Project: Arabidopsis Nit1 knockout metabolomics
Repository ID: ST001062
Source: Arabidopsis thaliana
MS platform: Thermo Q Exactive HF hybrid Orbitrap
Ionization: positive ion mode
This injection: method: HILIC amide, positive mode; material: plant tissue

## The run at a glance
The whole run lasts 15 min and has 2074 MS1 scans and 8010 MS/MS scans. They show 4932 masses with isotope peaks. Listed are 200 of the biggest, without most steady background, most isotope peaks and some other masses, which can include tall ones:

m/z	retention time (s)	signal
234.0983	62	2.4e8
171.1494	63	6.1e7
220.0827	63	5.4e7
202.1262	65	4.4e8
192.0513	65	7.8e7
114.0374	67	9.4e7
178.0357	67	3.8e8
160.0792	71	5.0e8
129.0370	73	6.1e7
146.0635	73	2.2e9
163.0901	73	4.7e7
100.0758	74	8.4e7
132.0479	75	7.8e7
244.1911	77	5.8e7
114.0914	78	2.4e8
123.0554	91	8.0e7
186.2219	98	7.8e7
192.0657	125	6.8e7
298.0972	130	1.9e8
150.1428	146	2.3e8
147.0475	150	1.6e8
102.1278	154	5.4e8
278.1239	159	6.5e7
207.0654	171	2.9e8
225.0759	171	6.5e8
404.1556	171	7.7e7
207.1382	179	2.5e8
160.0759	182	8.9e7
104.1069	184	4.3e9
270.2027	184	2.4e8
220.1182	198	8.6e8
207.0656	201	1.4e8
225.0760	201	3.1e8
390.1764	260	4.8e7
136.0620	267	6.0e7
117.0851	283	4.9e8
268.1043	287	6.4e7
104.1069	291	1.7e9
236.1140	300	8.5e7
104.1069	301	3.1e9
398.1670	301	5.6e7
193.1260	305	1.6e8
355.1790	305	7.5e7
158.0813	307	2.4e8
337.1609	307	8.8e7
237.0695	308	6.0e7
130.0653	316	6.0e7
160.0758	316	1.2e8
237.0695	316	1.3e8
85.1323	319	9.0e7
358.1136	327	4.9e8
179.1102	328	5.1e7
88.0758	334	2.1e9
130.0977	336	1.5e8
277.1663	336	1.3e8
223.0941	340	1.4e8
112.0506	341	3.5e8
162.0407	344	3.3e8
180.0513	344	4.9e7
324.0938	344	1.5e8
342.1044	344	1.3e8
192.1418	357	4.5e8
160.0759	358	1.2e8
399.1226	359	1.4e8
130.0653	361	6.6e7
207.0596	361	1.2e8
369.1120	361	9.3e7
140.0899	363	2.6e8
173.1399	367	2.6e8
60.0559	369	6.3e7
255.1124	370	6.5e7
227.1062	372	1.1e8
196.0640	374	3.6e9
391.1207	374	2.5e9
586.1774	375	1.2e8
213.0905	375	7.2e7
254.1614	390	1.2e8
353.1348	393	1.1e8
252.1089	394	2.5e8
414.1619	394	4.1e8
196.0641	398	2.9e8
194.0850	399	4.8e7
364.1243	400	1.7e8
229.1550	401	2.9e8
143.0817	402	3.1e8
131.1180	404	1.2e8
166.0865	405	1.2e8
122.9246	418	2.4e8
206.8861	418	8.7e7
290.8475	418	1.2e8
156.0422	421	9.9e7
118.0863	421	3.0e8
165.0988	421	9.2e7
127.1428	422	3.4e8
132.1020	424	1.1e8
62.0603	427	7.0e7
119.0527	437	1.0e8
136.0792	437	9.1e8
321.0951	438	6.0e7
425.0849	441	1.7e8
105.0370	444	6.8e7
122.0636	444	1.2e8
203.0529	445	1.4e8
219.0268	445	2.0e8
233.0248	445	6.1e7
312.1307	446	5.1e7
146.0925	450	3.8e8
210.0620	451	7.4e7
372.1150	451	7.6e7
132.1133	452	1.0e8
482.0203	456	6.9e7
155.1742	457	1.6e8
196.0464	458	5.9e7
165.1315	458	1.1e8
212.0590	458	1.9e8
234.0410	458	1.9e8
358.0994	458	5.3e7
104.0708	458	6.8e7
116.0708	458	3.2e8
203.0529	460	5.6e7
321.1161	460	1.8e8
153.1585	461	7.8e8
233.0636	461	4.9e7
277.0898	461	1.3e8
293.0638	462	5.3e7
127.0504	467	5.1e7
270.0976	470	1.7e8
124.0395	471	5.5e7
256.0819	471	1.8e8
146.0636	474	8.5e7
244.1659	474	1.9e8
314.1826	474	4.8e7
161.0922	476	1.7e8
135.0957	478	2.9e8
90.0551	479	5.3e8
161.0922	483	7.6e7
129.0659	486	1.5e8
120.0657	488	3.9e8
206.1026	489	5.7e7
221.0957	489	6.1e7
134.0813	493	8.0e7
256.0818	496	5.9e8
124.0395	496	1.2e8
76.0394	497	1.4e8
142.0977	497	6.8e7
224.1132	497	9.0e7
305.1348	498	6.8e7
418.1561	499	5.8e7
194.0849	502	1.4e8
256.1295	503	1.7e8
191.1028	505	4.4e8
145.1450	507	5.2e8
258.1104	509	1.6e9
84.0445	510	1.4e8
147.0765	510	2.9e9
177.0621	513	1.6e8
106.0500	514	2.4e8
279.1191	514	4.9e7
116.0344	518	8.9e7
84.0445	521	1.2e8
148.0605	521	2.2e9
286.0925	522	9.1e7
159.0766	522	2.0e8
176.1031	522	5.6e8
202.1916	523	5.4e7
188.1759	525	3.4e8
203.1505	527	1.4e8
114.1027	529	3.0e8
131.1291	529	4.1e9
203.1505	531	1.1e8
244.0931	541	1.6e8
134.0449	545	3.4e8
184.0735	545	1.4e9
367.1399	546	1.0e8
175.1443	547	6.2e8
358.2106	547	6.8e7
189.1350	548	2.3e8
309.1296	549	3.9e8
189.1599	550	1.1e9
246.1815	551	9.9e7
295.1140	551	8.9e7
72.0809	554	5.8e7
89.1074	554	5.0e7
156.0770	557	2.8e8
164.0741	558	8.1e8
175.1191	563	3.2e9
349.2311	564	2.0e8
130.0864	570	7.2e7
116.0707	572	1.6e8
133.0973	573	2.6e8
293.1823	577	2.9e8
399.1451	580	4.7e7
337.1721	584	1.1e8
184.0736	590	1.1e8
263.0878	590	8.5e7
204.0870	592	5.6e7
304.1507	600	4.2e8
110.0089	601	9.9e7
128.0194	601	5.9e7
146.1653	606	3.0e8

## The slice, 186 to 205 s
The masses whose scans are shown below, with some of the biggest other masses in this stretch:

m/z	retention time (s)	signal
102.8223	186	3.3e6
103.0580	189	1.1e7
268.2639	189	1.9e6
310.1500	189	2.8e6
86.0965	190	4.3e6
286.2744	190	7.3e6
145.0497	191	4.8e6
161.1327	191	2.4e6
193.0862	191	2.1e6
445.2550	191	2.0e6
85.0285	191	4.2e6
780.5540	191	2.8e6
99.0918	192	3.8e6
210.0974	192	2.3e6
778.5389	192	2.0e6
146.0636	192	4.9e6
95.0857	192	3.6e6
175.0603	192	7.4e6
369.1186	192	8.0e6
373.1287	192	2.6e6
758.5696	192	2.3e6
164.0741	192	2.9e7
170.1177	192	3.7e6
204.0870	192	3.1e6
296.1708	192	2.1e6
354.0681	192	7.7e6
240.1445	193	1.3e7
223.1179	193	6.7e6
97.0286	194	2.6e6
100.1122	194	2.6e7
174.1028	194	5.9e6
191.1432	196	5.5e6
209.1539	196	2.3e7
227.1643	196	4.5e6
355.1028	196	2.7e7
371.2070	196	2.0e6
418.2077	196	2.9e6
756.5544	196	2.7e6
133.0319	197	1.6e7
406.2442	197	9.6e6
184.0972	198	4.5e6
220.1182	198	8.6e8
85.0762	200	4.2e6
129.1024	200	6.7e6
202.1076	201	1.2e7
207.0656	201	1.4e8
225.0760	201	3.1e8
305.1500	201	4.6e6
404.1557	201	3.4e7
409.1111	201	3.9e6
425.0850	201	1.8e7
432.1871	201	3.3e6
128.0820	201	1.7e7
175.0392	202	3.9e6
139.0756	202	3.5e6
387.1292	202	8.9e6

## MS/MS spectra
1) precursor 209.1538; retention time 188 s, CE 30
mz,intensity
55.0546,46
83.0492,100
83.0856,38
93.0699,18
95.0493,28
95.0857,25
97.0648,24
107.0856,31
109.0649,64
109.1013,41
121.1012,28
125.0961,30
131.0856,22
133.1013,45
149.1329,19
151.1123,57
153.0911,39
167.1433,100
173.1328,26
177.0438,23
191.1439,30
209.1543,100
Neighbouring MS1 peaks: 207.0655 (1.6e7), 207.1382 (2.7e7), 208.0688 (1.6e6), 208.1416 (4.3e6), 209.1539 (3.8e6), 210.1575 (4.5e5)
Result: The ion is C13H21O2+.
Peaks:
- 55.0546: C4H7+
- 83.0492: C5H7O+
- 83.0856: C6H11+
- 93.0699: C7H9+
- 95.0493: C6H7O+
- 95.0857: C7H11+
- 97.0648: C6H9O+
- 107.0856: C8H11+
- 109.0649: C7H9O+
- 109.1013: C8H13+
- 121.1012: C9H13+ (C4H8O2 lost)
- 125.0961: C8H13O+ (C5H8O lost)
- 131.0856: C10H11+
- 133.1013: C10H13+ (C3H8O2 lost)
- 149.1329: C11H17+ (C2H4O2 lost)
- 151.1123: C10H15O+ (C3H6O lost)
- 153.0911: C9H13O2+ (C4H8 lost)
- 167.1433: C11H19O+ (C2H2O lost)
- 173.1328: C13H17+ (2 H2O lost)
- 191.1439: C13H19O+ (H2O lost)
- 209.1543: C13H21O2+ (precursor)

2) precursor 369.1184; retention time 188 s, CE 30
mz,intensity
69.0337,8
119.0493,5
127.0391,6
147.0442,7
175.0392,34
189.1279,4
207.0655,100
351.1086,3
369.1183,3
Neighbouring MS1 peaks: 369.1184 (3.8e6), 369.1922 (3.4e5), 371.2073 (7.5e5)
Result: The ion is C17H21O9+. Likely class: Cinnamic acids and derivatives.
Peaks:
- 69.0337: C4H5O+
- 119.0493: C8H7O+
- 127.0391: C6H7O3+
- 147.0442: C9H7O2+
- 175.0392: C10H7O3+
- 207.0655: C11H11O4+
- 369.1183: C17H21O9+ (precursor)

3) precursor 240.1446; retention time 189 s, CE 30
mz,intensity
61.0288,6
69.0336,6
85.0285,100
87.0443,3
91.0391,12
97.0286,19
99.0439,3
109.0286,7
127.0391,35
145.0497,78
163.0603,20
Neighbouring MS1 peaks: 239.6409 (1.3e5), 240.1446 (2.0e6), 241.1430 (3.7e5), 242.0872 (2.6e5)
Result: Likely formula C9H18O6 ([M+NH4]+, ion C9H22NO6+). Likely class: Organooxygen compounds.
Possible structures for C9H18O6 [M+NH4]+ (probability):
- 2-(hydroxymethyl)-6-propan-2-yloxyoxane-3,4,5-triol, CC(C)OC1OC(CO)C(O)C(O)C1O, p=0.39
- 2-(hydroxymethyl)-6-propoxyoxane-3,4,5-triol, CCCOC1OC(CO)C(O)C(O)C1O, p=0.22
- none of these, p=0.39
Peaks:
- 61.0288: C2H5O2+
- 69.0336: C4H5O+
- 85.0285: C4H5O2+
- 91.0391: C3H7O3+
- 97.0286: C5H5O2+
- 109.0286: C6H5O2+
- 127.0391: C6H7O3+
- 145.0497: C6H9O4+
- 163.0603: C6H11O5+

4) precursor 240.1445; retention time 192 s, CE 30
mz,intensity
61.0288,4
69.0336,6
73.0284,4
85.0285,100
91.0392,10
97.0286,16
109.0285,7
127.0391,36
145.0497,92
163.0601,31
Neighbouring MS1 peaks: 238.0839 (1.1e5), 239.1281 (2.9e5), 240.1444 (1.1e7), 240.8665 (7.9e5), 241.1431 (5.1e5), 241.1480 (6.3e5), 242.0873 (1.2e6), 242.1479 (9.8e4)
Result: Likely formula C9H18O6 ([M+NH4]+, ion C9H22NO6+). Likely class: Organooxygen compounds.
Possible structures for C9H18O6 [M+NH4]+ (probability):
- 2-(hydroxymethyl)-6-propan-2-yloxyoxane-3,4,5-triol, CC(C)OC1OC(CO)C(O)C(O)C1O, p=0.39
- 2-(hydroxymethyl)-6-propoxyoxane-3,4,5-triol, CCCOC1OC(CO)C(O)C(O)C1O, p=0.22
- none of these, p=0.39
Peaks:
- 61.0288: C2H5O2+
- 69.0336: C4H5O+
- 85.0285: C4H5O2+
- 91.0392: C3H7O3+
- 97.0286: C5H5O2+
- 109.0285: C6H5O2+
- 127.0391: C6H7O3+
- 145.0497: C6H9O4+
- 163.0601: C6H11O5+

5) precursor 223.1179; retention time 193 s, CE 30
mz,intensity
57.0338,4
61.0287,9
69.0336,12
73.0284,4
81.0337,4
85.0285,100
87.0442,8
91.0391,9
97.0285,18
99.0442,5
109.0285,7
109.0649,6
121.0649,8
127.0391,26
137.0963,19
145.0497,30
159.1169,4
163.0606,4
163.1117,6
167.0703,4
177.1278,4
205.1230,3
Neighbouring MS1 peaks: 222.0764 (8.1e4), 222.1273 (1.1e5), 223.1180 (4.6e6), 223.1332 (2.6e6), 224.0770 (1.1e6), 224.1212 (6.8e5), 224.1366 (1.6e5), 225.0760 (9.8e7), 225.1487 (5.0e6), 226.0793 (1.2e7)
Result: Elutes with scan 3, and the two masses fit one molecule, C9H18O6, as [M+NH4]+ there and [M+H]+ here. That would make the ion C9H19O6+.
Possible structures for C9H18O6 [M+H]+ (probability):
- 2-(hydroxymethyl)-6-propan-2-yloxyoxane-3,4,5-triol, CC(C)OC1OC(CO)C(O)C(O)C1O, p=0.14
- 2-(hydroxymethyl)-6-propoxyoxane-3,4,5-triol, CCCOC1OC(CO)C(O)C(O)C1O, p=0.06
- none of these, p=0.80
Peaks:
- 61.0287: C2H5O2+
- 69.0336: C4H5O+
- 73.0284: C3H5O2+
- 85.0285: C4H5O2+
- 87.0442: C4H7O2+
- 91.0391: C3H7O3+
- 97.0285: C5H5O2+
- 99.0442: C5H7O2+
- 109.0285: C6H5O2+
- 109.0649: C7H9O+
- 121.0649: C8H9O+
- 127.0391: C6H7O3+
- 145.0497: C6H9O4+

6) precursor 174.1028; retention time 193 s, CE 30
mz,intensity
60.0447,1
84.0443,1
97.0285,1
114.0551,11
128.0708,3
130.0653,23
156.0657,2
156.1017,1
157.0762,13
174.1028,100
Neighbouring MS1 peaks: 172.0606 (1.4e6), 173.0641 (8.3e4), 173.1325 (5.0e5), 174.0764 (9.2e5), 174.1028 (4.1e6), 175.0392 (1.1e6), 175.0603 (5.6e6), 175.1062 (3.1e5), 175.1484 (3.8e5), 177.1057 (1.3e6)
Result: Likely formula C10H11N3 ([M+H]+, ion C10H12N3+).
Possible structures for C10H11N3 [M+H]+ (probability):
- 2-(1H-indol-3-yl)ethanimidamide, N=C(N)Cc1c[nH]c2ccccc12, p=0.44
- none of these, p=0.56
Peaks:
- 130.0653: C9H8N+ (CH4N2 lost)
- 157.0762: C10H9N2+ (NH3 lost)
- 174.1028: C10H12N3+ (precursor)

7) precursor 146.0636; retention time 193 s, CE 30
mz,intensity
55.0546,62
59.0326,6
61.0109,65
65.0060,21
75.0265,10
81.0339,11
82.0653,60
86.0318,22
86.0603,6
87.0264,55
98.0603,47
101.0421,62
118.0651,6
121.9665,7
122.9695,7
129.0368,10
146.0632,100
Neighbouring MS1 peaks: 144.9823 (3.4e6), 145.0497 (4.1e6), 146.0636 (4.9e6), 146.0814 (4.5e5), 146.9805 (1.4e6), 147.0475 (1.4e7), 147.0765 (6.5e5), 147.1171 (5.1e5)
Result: The ion is C6H12NOS+. Likely class: Sulfoxides.
Peaks:
- 55.0546: C4H7+ (C2H5NOS lost)
- 61.0109: C2H5S+ (C4H7NO lost)
- 65.0060: CH5OS+ (C5H7N lost)
- 75.0265: C3H7S+ (C3H5NO lost)
- 81.0339: C5H5O+
- 82.0653: C5H8N+ (CH4OS lost)
- 86.0603: C4H8NO+ (C2H4S lost)
- 87.0264: C4H7S+ (C2H5NO lost)
- 98.0603: C5H8NO+ (CH4S lost)
- 101.0421: C5H9S+ (CH3NO lost)
- 129.0368: C6H9OS+ (NH3 lost)
- 146.0632: C6H12NOS+ (precursor)

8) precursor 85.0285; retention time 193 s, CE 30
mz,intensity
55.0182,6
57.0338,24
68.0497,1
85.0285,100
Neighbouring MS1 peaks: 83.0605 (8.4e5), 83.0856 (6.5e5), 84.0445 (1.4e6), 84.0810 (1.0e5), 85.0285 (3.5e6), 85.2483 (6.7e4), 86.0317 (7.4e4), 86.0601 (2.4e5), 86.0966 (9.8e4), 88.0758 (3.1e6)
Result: The ion is C4H5O2+.
Peaks:
- 55.0182: C3H3O+ (CH2O lost)
- 57.0338: C3H5O+ (CO lost)
- 85.0285: C4H5O2+ (precursor)

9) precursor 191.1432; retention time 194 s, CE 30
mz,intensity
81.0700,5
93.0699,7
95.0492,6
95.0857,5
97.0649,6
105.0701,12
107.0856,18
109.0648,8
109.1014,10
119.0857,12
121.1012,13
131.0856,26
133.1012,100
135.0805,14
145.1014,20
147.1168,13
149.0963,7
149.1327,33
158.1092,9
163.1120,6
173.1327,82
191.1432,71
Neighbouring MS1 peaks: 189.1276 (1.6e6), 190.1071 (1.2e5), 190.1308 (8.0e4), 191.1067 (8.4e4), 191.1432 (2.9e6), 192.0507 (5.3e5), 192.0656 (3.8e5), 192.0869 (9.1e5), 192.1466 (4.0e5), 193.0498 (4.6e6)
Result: The ion is C13H19O+.
Peaks:
- 81.0700: C6H9+
- 93.0699: C7H9+ (C6H10O lost)
- 95.0492: C6H7O+ (C7H12 lost)
- 95.0857: C7H11+ (C6H8O lost)
- 97.0649: C6H9O+ (C7H10 lost)
- 105.0701: C8H9+ (C5H10O lost)
- 107.0856: C8H11+ (C5H8O lost)
- 109.0648: C7H9O+ (C6H10 lost)
- 109.1014: C8H13+ (C5H6O lost)
- 119.0857: C9H11+ (C4H8O lost)
- 121.1012: C9H13+ (C4H6O lost)
- 131.0856: C10H11+ (C3H8O lost)
- 133.1012: C10H13+ (C3H6O lost)
- 135.0805: C9H11O+ (C4H8 lost)
- 145.1014: C11H13+ (C2H6O lost)
- 147.1168: C11H15+ (C2H4O lost)
- 149.0963: C10H13O+ (C3H6 lost)
- 149.1327: C11H17+ (C2H2O lost)
- 163.1120: C11H15O+ (C2H4 lost)
- 173.1327: C13H17+ (H2O lost)
- 191.1432: C13H19O+ (precursor)

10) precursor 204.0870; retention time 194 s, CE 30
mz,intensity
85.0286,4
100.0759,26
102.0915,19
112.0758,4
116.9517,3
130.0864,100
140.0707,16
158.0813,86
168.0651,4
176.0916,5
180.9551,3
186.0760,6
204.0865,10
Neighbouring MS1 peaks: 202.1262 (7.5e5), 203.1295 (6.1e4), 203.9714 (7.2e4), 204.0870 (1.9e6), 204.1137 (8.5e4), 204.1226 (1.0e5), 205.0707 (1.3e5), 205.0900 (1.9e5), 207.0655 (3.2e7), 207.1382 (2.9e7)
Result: The ion is C8H14NO5+. Likely class: Carboxylic acids and derivatives.
Peaks:
- 85.0286: C4H5O2+
- 100.0759: C5H10NO+
- 102.0915: C5H12NO+
- 112.0758: C6H10NO+ (C2H4O4 lost)
- 130.0864: C6H12NO2+ (C2H2O3 lost)
- 140.0707: C7H10NO2+ (CH2O2 + H2O lost)
- 158.0813: C7H12NO3+ (CH2O2 lost)
- 176.0916: C7H14NO4+ (CO lost)
- 186.0760: C8H12NO4+ (H2O lost)
- 204.0865: C8H14NO5+ (precursor)

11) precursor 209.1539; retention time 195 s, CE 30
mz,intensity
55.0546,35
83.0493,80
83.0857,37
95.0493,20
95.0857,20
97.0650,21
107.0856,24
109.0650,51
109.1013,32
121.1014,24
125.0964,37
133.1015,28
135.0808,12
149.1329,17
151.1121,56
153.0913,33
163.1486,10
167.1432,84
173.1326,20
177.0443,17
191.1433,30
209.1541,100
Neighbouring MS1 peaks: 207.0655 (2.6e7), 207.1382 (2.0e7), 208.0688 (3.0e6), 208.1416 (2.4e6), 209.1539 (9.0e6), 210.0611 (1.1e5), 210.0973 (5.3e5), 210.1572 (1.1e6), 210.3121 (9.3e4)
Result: The ion is C13H21O2+.
Peaks:
- 55.0546: C4H7+
- 83.0493: C5H7O+
- 83.0857: C6H11+
- 95.0493: C6H7O+
- 95.0857: C7H11+
- 97.0650: C6H9O+
- 107.0856: C8H11+
- 109.0650: C7H9O+
- 109.1013: C8H13+
- 121.1014: C9H13+ (C4H8O2 lost)
- 125.0964: C8H13O+ (C5H8O lost)
- 133.1015: C10H13+ (C3H8O2 lost)
- 135.0808: C9H11O+ (C4H10O lost)
- 149.1329: C11H17+ (C2H4O2 lost)
- 151.1121: C10H15O+ (C3H6O lost)
- 153.0913: C9H13O2+ (C4H8 lost)
- 163.1486: C12H19+ (CH2O2 lost)
- 167.1432: C11H19O+ (C2H2O lost)
- 173.1326: C13H17+ (2 H2O lost)
- 191.1433: C13H19O+ (H2O lost)
- 209.1541: C13H21O2+ (precursor)

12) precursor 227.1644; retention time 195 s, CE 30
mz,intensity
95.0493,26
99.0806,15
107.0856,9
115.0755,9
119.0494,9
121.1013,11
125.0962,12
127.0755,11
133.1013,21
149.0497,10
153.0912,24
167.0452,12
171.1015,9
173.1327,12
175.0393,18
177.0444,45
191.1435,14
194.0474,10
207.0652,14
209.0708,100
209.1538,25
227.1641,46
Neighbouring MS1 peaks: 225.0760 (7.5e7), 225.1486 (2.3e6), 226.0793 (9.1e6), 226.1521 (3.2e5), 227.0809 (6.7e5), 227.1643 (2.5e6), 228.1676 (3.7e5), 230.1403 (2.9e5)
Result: Likely formula C13H22O3 ([M+H]+, ion C13H23O3+).

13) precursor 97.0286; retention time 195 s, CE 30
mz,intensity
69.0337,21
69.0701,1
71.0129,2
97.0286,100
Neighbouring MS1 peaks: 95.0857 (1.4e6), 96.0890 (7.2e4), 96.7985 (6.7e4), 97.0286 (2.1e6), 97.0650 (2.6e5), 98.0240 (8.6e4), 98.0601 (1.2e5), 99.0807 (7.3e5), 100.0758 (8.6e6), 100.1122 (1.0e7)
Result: The ion is C5H5O2+. May be an in-source fragment.
Peaks:
- 69.0337: C4H5O+ (CO lost)
- 71.0129: C3H3O2+ (C2H2 lost)
- 97.0286: C5H5O2+ (precursor)

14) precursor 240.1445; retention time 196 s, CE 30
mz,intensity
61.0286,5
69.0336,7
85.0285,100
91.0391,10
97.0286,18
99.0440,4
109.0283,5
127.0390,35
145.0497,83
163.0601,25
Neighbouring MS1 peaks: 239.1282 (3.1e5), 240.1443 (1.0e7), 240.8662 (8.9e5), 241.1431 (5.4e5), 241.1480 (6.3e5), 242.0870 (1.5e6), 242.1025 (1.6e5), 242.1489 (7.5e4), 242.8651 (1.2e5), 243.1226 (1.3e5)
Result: Likely formula C9H18O6 ([M+NH4]+, ion C9H22NO6+).
Possible structures for C9H18O6 [M+NH4]+ (probability):
- 2-(hydroxymethyl)-6-propan-2-yloxyoxane-3,4,5-triol, CC(C)OC1OC(CO)C(O)C(O)C1O, p=0.39
- 2-(hydroxymethyl)-6-propoxyoxane-3,4,5-triol, CCCOC1OC(CO)C(O)C(O)C1O, p=0.22
- none of these, p=0.39
Peaks:
- 61.0286: C2H5O2+
- 69.0336: C4H5O+
- 85.0285: C4H5O2+
- 91.0391: C3H7O3+
- 97.0286: C5H5O2+
- 99.0440: C5H7O2+
- 109.0283: C6H5O2+
- 127.0390: C6H7O3+
- 145.0497: C6H9O4+
- 163.0601: C6H11O5+

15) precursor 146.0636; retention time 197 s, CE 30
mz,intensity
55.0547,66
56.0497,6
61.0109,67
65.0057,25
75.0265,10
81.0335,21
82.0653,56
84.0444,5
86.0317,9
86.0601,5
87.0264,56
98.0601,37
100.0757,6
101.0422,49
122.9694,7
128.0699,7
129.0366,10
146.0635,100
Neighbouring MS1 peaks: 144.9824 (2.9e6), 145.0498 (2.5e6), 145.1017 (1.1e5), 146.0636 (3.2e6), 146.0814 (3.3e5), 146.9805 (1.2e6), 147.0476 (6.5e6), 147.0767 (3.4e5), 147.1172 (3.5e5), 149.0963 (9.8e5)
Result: The ion is C6H12NOS+. Likely class: Sulfoxides.
Peaks:
- 55.0547: C4H7+ (C2H5NOS lost)
- 56.0497: C3H6N+ (C3H6OS lost)
- 61.0109: C2H5S+ (C4H7NO lost)
- 65.0057: CH5OS+ (C5H7N lost)
- 75.0265: C3H7S+ (C3H5NO lost)
- 81.0335: C5H5O+
- 82.0653: C5H8N+ (CH4OS lost)
- 84.0444: C4H6NO+ (C2H6S lost)
- 86.0601: C4H8NO+ (C2H4S lost)
- 87.0264: C4H7S+ (C2H5NO lost)
- 98.0601: C5H8NO+ (CH4S lost)
- 100.0757: C5H10NO+ (CH2S lost)
- 101.0422: C5H9S+ (CH3NO lost)
- 129.0366: C6H9OS+ (NH3 lost)
- 146.0635: C6H12NOS+ (precursor)

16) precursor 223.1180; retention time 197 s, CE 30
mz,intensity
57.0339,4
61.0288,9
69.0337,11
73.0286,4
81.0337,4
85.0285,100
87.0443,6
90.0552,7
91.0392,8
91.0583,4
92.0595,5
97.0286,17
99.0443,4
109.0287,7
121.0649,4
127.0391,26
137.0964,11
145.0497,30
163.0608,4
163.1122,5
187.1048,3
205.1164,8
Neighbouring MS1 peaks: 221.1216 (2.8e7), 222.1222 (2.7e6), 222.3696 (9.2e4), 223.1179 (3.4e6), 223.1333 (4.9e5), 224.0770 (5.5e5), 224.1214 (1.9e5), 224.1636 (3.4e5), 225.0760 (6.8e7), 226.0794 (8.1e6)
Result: Appears at about the same time as scan 3, and the two masses fit one molecule, C9H18O6, as [M+NH4]+ there and [M+H]+ here. That would make the ion C9H19O6+.
Possible structures for C9H18O6 [M+H]+ (probability):
- 2-(hydroxymethyl)-6-propan-2-yloxyoxane-3,4,5-triol, CC(C)OC1OC(CO)C(O)C(O)C1O, p=0.14
- 2-(hydroxymethyl)-6-propoxyoxane-3,4,5-triol, CCCOC1OC(CO)C(O)C(O)C1O, p=0.06
- none of these, p=0.80
Peaks:
- 57.0339: C3H5O+
- 61.0288: C2H5O2+
- 69.0337: C4H5O+
- 73.0286: C3H5O2+
- 81.0337: C5H5O+
- 85.0285: C4H5O2+
- 87.0443: C4H7O2+
- 91.0392: C3H7O3+
- 97.0286: C5H5O2+
- 99.0443: C5H7O2+
- 109.0287: C6H5O2+
- 127.0391: C6H7O3+
- 145.0497: C6H9O4+
- 163.0608: C6H11O5+ (C3H8O lost)

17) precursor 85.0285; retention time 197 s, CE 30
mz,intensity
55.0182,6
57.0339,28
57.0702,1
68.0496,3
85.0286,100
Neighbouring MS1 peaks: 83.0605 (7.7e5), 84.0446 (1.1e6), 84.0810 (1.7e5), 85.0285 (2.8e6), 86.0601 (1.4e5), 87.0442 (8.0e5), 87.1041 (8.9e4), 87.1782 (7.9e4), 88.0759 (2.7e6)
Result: The ion is C4H5O2+.
Peaks:
- 55.0182: C3H3O+ (CH2O lost)
- 57.0339: C3H5O+ (CO lost)
- 85.0286: C4H5O2+ (precursor)

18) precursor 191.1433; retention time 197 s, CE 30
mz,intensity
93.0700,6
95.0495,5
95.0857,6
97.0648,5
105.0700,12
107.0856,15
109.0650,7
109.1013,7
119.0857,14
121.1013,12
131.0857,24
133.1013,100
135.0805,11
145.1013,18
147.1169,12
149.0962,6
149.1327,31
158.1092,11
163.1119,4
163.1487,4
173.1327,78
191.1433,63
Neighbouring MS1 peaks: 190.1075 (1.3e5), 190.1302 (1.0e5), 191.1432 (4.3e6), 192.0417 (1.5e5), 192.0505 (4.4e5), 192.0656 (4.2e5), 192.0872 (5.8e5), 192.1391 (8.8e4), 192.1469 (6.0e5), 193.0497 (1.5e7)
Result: The ion is C13H19O+.
Peaks:
- 93.0700: C7H9+ (C6H10O lost)
- 95.0495: C6H7O+ (C7H12 lost)
- 95.0857: C7H11+ (C6H8O lost)
- 97.0648: C6H9O+ (C7H10 lost)
- 105.0700: C8H9+ (C5H10O lost)
- 107.0856: C8H11+ (C5H8O lost)
- 109.0650: C7H9O+ (C6H10 lost)
- 109.1013: C8H13+ (C5H6O lost)
- 119.0857: C9H11+ (C4H8O lost)
- 121.1013: C9H13+ (C4H6O lost)
- 131.0857: C10H11+ (C3H8O lost)
- 133.1013: C10H13+ (C3H6O lost)
- 135.0805: C9H11O+ (C4H8 lost)
- 145.1013: C11H13+ (C2H6O lost)
- 147.1169: C11H15+ (C2H4O lost)
- 149.0962: C10H13O+ (C3H6 lost)
- 149.1327: C11H17+ (C2H2O lost)
- 158.1092: C12H14+•
- 163.1119: C11H15O+ (C2H4 lost)
- 163.1487: C12H19+ (CO lost)
- 173.1327: C13H17+ (H2O lost)
- 191.1433: C13H19O+ (precursor)

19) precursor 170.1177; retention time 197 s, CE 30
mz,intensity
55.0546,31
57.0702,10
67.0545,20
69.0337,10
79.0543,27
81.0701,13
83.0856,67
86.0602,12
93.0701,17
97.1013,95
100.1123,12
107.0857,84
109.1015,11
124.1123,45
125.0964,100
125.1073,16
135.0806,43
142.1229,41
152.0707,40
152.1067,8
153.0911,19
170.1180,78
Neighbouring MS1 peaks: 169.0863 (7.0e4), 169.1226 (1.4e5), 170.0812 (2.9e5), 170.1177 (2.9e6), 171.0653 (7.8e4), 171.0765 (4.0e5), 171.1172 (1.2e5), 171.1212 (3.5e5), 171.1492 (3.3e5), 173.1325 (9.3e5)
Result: The ion is C9H16NO2+.
Peaks:
- 55.0546: C4H7+
- 57.0702: C4H9+
- 67.0545: C5H7+
- 69.0337: C4H5O+
- 79.0543: C6H7+ (C3H9NO2 lost)
- 81.0701: C6H9+ (C3H7NO2 lost)
- 83.0856: C6H11+ (C3H5NO2 lost)
- 86.0602: C4H8NO+ (C5H8O lost)
- 93.0701: C7H9+ (C2H7NO2 lost)
- 97.1013: C7H13+ (C2H3NO2 lost)
- 100.1123: C6H14N+ (C3H2O2 lost)
- 107.0857: C8H11+ (CH5NO2 lost)
- 109.1015: C8H13+ (CH3NO2 lost)
- 124.1123: C8H14N+ (CH2O2 lost)
- 125.0964: C8H13O+ (CH3NO lost)
- 135.0806: C9H11O+ (H2O + NH3 lost)
- 142.1229: C8H16NO+ (CO lost)
- 152.1067: C9H14NO+ (H2O lost)
- 153.0911: C9H13O2+ (NH3 lost)
- 170.1180: C9H16NO2+ (precursor)

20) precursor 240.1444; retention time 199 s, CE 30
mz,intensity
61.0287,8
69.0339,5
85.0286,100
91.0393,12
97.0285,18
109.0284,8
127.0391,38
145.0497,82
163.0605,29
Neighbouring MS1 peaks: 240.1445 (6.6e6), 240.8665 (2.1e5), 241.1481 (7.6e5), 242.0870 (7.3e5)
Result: Likely formula C9H18O6 ([M+NH4]+, ion C9H22NO6+). Likely class: Organooxygen compounds.
Possible structures for C9H18O6 [M+NH4]+ (probability):
- 2-(hydroxymethyl)-6-propan-2-yloxyoxane-3,4,5-triol, CC(C)OC1OC(CO)C(O)C(O)C1O, p=0.39
- 2-(hydroxymethyl)-6-propoxyoxane-3,4,5-triol, CCCOC1OC(CO)C(O)C(O)C1O, p=0.22
- none of these, p=0.39
Peaks:
- 61.0287: C2H5O2+
- 69.0339: C4H5O+
- 85.0286: C4H5O2+
- 91.0393: C3H7O3+
- 97.0285: C5H5O2+
- 109.0284: C6H5O2+
- 127.0391: C6H7O3+
- 145.0497: C6H9O4+
- 163.0605: C6H11O5+

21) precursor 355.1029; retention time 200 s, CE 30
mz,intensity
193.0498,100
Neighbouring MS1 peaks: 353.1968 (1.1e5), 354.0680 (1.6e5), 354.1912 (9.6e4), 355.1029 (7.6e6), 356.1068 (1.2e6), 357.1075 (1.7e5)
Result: Likely Scopolin, COc1cc2ccc(=O)oc2cc1OC1OC(CO)C(O)C(O)C1O or a close isomer (C16H18O9, [M+H]+).
Peaks:
- 193.0498: C10H9O4+

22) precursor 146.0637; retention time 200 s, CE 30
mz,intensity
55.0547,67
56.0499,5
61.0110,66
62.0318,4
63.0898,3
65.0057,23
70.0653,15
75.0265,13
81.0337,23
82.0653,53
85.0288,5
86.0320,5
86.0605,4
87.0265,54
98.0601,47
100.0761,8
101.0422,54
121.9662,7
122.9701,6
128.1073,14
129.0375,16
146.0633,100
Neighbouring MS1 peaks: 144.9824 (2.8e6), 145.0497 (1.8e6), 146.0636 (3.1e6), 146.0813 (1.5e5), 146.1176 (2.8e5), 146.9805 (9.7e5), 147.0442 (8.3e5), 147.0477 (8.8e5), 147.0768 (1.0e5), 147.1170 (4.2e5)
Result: The ion is C6H12NOS+. Likely class: Sulfoxides.
Peaks:
- 55.0547: C4H7+ (C2H5NOS lost)
- 56.0499: C3H6N+ (C3H6OS lost)
- 61.0110: C2H5S+ (C4H7NO lost)
- 65.0057: CH5OS+ (C5H7N lost)
- 70.0653: C4H8N+ (C2H4OS lost)
- 75.0265: C3H7S+ (C3H5NO lost)
- 81.0337: C5H5O+
- 82.0653: C5H8N+ (CH4OS lost)
- 86.0605: C4H8NO+ (C2H4S lost)
- 87.0265: C4H7S+ (C2H5NO lost)
- 98.0601: C5H8NO+ (CH4S lost)
- 100.0761: C5H10NO+ (CH2S lost)
- 101.0422: C5H9S+ (CH3NO lost)
- 129.0375: C6H9OS+ (NH3 lost)
- 146.0633: C6H12NOS+ (precursor)

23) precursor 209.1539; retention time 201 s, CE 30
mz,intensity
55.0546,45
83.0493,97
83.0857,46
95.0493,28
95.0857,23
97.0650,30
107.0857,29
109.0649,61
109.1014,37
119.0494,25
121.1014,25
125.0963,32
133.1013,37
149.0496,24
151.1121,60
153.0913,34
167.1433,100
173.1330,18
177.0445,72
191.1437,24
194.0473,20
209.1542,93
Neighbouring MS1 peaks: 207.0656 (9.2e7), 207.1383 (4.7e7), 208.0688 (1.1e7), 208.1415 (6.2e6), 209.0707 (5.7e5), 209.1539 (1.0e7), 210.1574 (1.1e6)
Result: Elutes with scan 12, and the two masses fit one molecule, C13H22O3, as [M+H]+ there and [M+H-H2O]+ here. That would make the ion C13H21O2+.
Possible structures for C13H20O2 [M+H]+ (probability):
- 3,5,5-trimethyl-4-(3-oxobutyl)cyclohex-2-en-1-one, CC(=O)CCC1C(C)=CC(=O)CC1(C)C, p=0.08
- CC(=O)C=CC12OC1(C)CCCC2(C)C, p=0.03
- none of these, p=0.89
Peaks:
- 55.0546: C4H7+
- 83.0493: C5H7O+
- 83.0857: C6H11+
- 95.0493: C6H7O+
- 95.0857: C7H11+
- 97.0650: C6H9O+
- 107.0857: C8H11+
- 109.0649: C7H9O+
- 109.1014: C8H13+
- 121.1014: C9H13+ (C4H8O2 lost)
- 125.0963: C8H13O+ (C5H8O lost)
- 133.1013: C10H13+ (C3H8O2 lost)
- 151.1121: C10H15O+ (C3H6O lost)
- 153.0913: C9H13O2+ (C4H8 lost)
- 167.1433: C11H19O+ (C2H2O lost)
- 173.1330: C13H17+ (2 H2O lost)
- 191.1437: C13H19O+ (H2O lost)
- 209.1542: C13H21O2+ (precursor)

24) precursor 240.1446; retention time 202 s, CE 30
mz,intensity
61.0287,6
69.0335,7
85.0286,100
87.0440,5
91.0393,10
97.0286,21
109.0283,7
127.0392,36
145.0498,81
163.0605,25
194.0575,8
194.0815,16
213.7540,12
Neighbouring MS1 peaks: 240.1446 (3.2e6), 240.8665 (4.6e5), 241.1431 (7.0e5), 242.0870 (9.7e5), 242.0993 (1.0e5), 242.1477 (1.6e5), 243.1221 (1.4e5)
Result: Likely formula C9H18O6 ([M+NH4]+, ion C9H22NO6+). Likely class: Organooxygen compounds.
Possible structures for C9H18O6 [M+NH4]+ (probability):
- 2-(hydroxymethyl)-6-propan-2-yloxyoxane-3,4,5-triol, CC(C)OC1OC(CO)C(O)C(O)C1O, p=0.38
- 2-(hydroxymethyl)-6-propoxyoxane-3,4,5-triol, CCCOC1OC(CO)C(O)C(O)C1O, p=0.22
- none of these, p=0.40
Peaks:
- 61.0287: C2H5O2+
- 69.0335: C4H5O+
- 85.0286: C4H5O2+
- 87.0440: C4H7O2+
- 91.0393: C3H7O3+
- 97.0286: C5H5O2+
- 109.0283: C6H5O2+
- 127.0392: C6H7O3+
- 145.0498: C6H9O4+
- 163.0605: C6H11O5+

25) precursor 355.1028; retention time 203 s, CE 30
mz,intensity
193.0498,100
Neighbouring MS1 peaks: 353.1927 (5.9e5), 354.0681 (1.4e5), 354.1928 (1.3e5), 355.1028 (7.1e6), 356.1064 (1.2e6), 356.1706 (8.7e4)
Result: Tentatively Scopolin, COc1cc2ccc(=O)oc2cc1OC1OC(CO)C(O)C(O)C1O or a related isomer (C16H18O9, [M+H]+). Likely class: Coumarins and derivatives.
Peaks:
- 193.0498: C10H9O4+

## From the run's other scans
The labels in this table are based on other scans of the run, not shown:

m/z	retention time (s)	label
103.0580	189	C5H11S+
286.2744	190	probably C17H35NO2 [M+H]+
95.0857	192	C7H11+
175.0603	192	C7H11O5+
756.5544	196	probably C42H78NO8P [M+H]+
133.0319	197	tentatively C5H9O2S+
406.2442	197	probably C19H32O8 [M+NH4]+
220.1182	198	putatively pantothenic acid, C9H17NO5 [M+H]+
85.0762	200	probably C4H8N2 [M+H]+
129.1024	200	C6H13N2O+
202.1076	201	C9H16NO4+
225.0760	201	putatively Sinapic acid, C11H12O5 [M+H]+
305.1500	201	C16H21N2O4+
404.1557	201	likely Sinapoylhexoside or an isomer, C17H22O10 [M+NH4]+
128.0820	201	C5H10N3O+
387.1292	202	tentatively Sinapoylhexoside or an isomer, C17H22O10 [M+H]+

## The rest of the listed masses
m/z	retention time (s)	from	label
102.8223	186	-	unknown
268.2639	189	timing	probably [M+H-H2O]+ of the molecule that gives 286.2744 (C17H35NO2)
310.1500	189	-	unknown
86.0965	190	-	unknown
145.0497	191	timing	probably an in-source fragment of the molecule that gives 240.1445 (C9H18O6)
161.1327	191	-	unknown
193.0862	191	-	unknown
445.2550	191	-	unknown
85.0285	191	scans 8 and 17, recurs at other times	C4H5O2+ (perhaps background, or a peak's tail)
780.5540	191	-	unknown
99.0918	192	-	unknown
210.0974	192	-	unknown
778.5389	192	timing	probably [M+Na]+ of the molecule that gives 756.5544 (C42H78NO8P)
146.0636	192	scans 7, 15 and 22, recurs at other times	C6H12NOS+ (perhaps background, or a peak's tail)
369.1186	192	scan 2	C17H21O9+
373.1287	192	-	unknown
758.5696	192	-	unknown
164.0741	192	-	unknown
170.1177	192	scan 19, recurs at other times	C9H16NO2+ (perhaps background, or a peak's tail)
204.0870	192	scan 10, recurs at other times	C8H14NO5+ (perhaps background, or a peak's tail)
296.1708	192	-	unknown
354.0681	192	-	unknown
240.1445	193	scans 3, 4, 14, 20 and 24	probably C9H18O6 [M+NH4]+
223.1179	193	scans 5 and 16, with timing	probably [M+H]+ of the molecule that gives 240.1445 (C9H18O6)
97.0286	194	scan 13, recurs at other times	C5H5O2+ (perhaps background, or a peak's tail)
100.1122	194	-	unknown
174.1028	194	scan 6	probably C10H11N3 [M+H]+
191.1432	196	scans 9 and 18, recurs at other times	C13H19O+ (perhaps background, or a peak's tail)
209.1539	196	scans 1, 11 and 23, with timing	probably [M+H-H2O]+ of the molecule that gives 227.1643 (C13H22O3)
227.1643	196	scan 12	probably C13H22O3 [M+H]+
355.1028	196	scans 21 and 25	likely Scopolin or an isomer, C16H18O9 [M+H]+
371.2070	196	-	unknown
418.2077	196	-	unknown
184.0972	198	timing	probably [M+H-2H2O]+ of the molecule that gives 220.1182 (putatively pantothenic acid)
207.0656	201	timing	probably [M+H-H2O]+ of the molecule that gives 225.0760 (putatively Sinapic acid)
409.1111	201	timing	probably [M+Na]+ of the molecule that gives 404.1557 (likely Sinapoylhexoside or an isomer)
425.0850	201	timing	probably [M+K]+ of the molecule that gives 404.1557 (likely Sinapoylhexoside or an isomer)
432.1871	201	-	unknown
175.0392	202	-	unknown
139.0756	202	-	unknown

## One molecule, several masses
- At 190 s, 2 masses probably come from one molecule, C17H35NO2: 286.2744 [M+H]+ and 268.2639 [M+H-H2O]+.
- At 193 s, 3 masses probably come from one molecule, C9H18O6: 240.1445 [M+NH4]+, 223.1179 [M+H]+ and 145.0497 fragment.
- At 196 s, 2 masses probably come from one molecule, C13H22O3: 227.1643 [M+H]+ and 209.1539 [M+H-H2O]+.
- At 196 s, 2 masses probably come from one molecule, C42H78NO8P: 756.5544 [M+H]+ and 778.5389 [M+Na]+.
- At 198 s, 2 masses probably come from one molecule, putatively pantothenic acid (C9H17NO5): 220.1182 [M+H]+ and 184.0972 [M+H-2H2O]+.
- At 201 s, 2 masses probably come from one molecule, putatively Sinapic acid (C11H12O5): 225.0760 [M+H]+ and 207.0656 [M+H-H2O]+.
- At 201 s, 3 masses probably come from one molecule, likely Sinapoylhexoside or an isomer (C17H22O10): 404.1557 [M+NH4]+, 409.1111 [M+Na]+ and 425.0850 [M+K]+.